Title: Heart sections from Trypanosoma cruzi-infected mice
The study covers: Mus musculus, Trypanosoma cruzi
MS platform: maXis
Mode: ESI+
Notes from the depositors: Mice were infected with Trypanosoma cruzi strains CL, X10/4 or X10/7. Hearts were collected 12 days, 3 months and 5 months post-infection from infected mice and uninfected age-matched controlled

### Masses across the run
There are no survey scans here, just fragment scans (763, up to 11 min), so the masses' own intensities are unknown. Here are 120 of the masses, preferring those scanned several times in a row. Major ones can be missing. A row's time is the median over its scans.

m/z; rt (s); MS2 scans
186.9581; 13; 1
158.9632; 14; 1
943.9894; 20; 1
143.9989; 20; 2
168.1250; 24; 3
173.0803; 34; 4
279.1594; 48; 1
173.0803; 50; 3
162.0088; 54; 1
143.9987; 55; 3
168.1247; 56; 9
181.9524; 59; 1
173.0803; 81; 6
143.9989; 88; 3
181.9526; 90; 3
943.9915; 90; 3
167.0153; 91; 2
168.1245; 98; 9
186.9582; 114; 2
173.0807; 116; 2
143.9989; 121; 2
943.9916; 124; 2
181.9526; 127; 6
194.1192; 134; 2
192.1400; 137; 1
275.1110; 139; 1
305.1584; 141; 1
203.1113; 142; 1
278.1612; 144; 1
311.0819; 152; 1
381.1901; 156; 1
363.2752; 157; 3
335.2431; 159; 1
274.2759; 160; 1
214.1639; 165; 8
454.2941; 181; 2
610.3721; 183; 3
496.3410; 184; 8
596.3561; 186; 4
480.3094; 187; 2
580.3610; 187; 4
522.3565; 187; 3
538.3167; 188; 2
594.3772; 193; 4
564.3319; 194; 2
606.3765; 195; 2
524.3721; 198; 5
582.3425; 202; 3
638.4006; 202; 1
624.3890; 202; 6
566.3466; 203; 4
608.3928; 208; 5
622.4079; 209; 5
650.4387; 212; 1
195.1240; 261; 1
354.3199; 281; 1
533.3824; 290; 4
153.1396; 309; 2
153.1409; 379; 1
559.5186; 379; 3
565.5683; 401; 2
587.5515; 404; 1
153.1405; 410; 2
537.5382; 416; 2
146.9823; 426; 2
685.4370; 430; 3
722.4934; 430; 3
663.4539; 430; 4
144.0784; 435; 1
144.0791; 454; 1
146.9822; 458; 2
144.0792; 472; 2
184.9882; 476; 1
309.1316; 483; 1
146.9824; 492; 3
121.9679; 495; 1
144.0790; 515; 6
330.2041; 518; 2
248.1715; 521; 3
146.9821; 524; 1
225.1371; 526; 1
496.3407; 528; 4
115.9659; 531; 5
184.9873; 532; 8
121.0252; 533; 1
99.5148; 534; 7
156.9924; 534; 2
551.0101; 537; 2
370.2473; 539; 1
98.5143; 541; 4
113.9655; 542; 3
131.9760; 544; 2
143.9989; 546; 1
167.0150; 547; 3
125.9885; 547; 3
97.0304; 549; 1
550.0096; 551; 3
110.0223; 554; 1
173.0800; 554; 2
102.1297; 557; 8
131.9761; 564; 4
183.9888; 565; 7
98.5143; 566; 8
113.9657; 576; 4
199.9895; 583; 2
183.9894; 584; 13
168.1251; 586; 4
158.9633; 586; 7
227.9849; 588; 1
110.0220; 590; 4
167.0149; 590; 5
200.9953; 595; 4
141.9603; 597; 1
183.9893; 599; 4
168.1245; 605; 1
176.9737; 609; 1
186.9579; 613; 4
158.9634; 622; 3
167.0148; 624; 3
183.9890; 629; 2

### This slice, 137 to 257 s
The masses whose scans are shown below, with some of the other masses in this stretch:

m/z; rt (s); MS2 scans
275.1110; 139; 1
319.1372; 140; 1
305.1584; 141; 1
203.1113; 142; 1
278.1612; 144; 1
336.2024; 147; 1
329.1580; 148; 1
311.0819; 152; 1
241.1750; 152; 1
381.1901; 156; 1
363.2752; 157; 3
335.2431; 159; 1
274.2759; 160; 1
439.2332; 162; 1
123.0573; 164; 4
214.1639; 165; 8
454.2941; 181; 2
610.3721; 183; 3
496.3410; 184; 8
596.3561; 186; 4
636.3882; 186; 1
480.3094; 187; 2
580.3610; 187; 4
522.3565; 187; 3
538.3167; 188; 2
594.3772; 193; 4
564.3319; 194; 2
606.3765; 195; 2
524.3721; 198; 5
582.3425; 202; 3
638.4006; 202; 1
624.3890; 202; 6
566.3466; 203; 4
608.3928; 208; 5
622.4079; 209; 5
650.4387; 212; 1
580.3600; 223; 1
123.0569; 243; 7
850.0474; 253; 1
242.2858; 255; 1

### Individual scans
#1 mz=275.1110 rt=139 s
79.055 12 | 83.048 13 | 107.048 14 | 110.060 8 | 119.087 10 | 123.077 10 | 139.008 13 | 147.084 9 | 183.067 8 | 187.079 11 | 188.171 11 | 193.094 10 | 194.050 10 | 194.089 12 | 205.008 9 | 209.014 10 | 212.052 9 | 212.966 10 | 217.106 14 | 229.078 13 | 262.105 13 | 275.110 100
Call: Not annotated.

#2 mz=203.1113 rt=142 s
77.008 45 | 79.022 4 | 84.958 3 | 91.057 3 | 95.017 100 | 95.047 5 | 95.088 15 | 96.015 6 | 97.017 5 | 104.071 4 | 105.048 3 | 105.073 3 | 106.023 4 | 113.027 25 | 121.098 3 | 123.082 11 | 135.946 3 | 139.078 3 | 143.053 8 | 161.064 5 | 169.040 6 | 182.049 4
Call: Best ion formula, uncertain: C10H19O2S+. This spectrum alone may not be enough to confirm it. Confidence 0.62.
Assigned peaks: 161.064 C7H13O2S+ (loss of C3H6); 143.053 C7H11OS+ (loss of C3H8O); 95.017 C2H7O2S+ (loss of C8H12); 79.022 C2H7OS+ (loss of C8H12O)

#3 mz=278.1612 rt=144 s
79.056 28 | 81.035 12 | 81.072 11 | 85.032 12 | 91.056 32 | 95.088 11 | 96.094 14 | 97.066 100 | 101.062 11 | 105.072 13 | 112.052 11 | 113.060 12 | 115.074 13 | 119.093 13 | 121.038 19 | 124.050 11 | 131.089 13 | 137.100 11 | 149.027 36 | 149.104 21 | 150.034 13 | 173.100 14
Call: Not annotated.

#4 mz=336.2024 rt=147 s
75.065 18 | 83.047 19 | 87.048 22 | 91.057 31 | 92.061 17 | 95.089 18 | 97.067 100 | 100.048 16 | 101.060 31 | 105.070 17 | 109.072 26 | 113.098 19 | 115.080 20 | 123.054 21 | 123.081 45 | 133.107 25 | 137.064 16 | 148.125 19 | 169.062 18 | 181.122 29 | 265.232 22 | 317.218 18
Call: Unassigned.

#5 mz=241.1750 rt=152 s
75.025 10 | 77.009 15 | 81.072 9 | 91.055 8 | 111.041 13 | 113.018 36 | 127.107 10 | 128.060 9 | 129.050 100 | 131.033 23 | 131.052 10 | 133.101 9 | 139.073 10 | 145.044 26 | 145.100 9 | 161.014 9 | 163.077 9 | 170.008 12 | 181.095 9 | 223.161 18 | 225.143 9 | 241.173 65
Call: No annotation.

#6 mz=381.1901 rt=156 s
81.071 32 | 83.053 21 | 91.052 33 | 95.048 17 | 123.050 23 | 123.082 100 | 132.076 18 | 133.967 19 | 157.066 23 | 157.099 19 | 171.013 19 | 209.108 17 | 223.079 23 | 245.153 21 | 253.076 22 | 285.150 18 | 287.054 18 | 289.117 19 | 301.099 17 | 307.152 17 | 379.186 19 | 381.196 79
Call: Unassigned.

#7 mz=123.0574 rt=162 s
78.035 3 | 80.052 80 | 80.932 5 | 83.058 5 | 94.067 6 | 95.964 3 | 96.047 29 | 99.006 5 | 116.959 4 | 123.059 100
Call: Precursor loses HCN to 96.047, HNCO to 80.052.

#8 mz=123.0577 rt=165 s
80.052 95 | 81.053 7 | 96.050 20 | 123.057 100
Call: Best ion formula, uncertain: C4H12O2P+. May be an in-source fragment.

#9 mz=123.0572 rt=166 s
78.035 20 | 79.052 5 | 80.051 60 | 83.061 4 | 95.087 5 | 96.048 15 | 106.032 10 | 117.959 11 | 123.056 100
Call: Precursor loses NH3 to 106.032, HNCO to 80.051, CH3NO to 78.035.

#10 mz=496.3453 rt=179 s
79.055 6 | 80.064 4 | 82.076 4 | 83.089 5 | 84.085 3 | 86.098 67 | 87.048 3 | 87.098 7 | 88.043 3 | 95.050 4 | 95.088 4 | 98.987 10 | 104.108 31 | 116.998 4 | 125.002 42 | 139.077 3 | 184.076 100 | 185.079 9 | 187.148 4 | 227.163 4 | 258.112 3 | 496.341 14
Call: The ion is C24H51NO7P+. A better scan would help confirm this. Confidence 0.98.
Assigned peaks: 496.341 C24H51NO7P+ precursor; 184.076 C12H10NO+; 104.108 C5H14NO+; 79.055 C6H7+

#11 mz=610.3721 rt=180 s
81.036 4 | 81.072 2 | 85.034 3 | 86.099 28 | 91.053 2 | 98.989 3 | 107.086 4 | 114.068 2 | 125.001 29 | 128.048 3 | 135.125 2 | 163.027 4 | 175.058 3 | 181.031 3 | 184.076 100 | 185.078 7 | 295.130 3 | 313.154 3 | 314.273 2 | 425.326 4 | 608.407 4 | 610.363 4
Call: A weak lead: PC 21:1;O2, C29H56NO10P, [M+H]+. Confidence 0.91.
Assigned peaks: 184.076 C12H10NO+; 125.001 C2H6O4P+

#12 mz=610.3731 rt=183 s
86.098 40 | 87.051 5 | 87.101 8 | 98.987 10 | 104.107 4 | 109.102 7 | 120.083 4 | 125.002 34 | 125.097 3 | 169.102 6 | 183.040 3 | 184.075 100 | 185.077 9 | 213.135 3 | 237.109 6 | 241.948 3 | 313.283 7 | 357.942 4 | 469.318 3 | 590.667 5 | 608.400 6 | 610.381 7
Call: A weak lead: PC 21:1;O2, C29H56NO10P, [M+H]+. Confidence 0.63.
Assigned peaks: 169.102 C13H13+; 120.083 C8H10N+; 109.102 C8H13+; 86.098 C5H12N+

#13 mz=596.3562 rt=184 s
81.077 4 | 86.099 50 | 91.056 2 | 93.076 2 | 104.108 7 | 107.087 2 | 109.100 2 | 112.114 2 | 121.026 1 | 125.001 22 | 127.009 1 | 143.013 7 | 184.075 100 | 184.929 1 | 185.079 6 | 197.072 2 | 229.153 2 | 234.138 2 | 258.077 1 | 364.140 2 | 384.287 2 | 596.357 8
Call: Probably PC 20:1;O2, C28H54NO10P, as [M+H]+. Confidence 0.75.
Assigned peaks: 596.357 C28H55NO10P+ precursor; 125.001 C2H6O4P+; 104.108 C5H14NO+

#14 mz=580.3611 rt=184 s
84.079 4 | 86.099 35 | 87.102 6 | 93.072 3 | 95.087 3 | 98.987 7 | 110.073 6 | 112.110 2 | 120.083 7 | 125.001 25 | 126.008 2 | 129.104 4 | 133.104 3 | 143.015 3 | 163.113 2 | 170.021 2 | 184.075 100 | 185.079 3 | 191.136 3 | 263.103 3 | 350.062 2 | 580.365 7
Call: Ion C28H55NO9P+, likely [M+H]+ of C28H54NO9P; structure open. Confidence 0.83. Class: Glycerophospholipids.
Assigned peaks: 580.365 C28H55NO9P+ precursor; 125.001 C2H6O4P+; 84.079 C5H10N+

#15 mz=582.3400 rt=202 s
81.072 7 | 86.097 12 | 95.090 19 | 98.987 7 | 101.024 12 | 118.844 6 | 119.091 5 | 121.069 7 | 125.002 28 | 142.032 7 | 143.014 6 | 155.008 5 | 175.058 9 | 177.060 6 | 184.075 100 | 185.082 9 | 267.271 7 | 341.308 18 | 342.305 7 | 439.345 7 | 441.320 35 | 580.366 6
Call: The ion is C27H53NO10P+. A better scan would help confirm this. Confidence 0.93.
Assigned peaks: 441.320 C25H45O6+ (loss of C2H8NO4P); 439.345 C26H47O5+ (loss of CH6NO5P); 267.271 C18H35O+; 185.082 C9H13O4+; 101.024 C4H5O3+; 86.097 C5H12N+

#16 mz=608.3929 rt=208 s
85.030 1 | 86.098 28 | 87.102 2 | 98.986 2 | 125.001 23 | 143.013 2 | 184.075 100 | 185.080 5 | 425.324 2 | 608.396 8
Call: A weak lead: PC 22:1;O, C30H58NO9P, [M+H]+. Confidence 0.65.
Assigned peaks: 608.396 C30H59NO9P+ precursor; 125.001 C2H6O4P+

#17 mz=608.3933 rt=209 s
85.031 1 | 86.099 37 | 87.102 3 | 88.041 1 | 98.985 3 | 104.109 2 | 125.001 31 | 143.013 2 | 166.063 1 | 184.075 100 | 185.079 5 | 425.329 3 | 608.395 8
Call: A weak lead: PC 22:1;O, C30H58NO9P, [M+H]+. Confidence 0.65.
Assigned peaks: 608.395 C30H59NO9P+ precursor; 125.001 C2H6O4P+

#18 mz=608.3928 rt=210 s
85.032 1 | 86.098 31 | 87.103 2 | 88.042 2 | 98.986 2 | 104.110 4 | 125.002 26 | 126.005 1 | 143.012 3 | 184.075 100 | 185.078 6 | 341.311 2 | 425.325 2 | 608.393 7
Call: A weak lead: PC 22:1;O, C30H58NO9P, [M+H]+. Confidence 0.65.

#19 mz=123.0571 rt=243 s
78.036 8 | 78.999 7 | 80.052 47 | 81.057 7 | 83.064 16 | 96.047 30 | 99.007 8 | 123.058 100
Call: Precursor loses HCN to 96.047, HNCO to 80.052, CH3NO to 78.036.

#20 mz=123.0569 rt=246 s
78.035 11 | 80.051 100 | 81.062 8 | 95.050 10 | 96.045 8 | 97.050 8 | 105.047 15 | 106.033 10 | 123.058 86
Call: Precursor loses H2O to 105.047, HNCO to 80.051, CH3NO to 78.035.

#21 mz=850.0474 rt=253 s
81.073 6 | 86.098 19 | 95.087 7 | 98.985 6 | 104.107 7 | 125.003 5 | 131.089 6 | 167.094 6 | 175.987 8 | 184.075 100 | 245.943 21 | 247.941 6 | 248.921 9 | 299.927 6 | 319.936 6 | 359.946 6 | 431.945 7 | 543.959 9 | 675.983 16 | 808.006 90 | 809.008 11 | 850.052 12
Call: Precursor loses C3H6 to 808.006.

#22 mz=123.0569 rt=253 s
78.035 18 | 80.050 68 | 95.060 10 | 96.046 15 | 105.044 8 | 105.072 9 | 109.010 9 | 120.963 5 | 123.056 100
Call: Precursor loses HCN to 96.046, HNCO to 80.050, CH3NO to 78.035.

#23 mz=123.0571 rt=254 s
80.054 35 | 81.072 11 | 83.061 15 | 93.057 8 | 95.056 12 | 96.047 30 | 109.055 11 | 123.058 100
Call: Precursor loses HCN to 96.047.

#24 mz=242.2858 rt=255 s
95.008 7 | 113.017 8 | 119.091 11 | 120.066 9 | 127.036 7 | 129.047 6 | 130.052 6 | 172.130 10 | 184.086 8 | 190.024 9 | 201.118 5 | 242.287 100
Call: Best ion formula, uncertain: C16H36N+. A better scan would help confirm this.

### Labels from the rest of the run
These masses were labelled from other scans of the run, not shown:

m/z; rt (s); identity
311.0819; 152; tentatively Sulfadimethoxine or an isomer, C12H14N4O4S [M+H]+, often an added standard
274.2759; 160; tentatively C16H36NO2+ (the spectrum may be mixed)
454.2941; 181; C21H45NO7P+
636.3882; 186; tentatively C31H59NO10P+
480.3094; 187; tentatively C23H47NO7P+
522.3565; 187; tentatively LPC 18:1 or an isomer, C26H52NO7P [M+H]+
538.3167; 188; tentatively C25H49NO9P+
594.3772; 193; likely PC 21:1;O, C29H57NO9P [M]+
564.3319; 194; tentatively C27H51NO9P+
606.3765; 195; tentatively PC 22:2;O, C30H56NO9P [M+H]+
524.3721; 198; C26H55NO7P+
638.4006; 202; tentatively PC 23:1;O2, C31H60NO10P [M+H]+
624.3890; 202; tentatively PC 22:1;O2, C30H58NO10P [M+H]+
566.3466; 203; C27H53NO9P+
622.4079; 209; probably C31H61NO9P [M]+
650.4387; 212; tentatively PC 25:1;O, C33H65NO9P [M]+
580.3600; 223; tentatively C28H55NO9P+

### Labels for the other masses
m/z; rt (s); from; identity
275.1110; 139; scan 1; not assigned
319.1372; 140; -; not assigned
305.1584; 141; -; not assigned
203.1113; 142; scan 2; tentatively C10H19O2S+
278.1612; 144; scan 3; not assigned
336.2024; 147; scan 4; not assigned
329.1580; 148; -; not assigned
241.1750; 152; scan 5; not assigned
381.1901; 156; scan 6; not assigned
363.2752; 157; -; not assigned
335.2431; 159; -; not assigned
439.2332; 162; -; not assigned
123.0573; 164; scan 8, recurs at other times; tentatively C4H12O2P+ (perhaps background, or a peak's tail)
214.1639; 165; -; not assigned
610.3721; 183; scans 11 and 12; tentatively PC 21:1;O2, C29H56NO10P [M+H]+
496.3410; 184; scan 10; probably C24H51NO7P+
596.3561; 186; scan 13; likely PC 20:1;O2, C28H54NO10P [M+H]+
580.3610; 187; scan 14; probably C28H54NO9P [M+H]+
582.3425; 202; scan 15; probably C27H53NO10P+
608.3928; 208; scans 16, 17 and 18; tentatively PC 22:1;O, C30H58NO9P [M+H]+
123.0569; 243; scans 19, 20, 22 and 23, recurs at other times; not assigned (perhaps background, or a peak's tail)
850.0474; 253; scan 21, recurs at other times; not assigned (perhaps background, or a peak's tail)
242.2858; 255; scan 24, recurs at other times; tentatively C16H36N+ (perhaps background, or a peak's tail)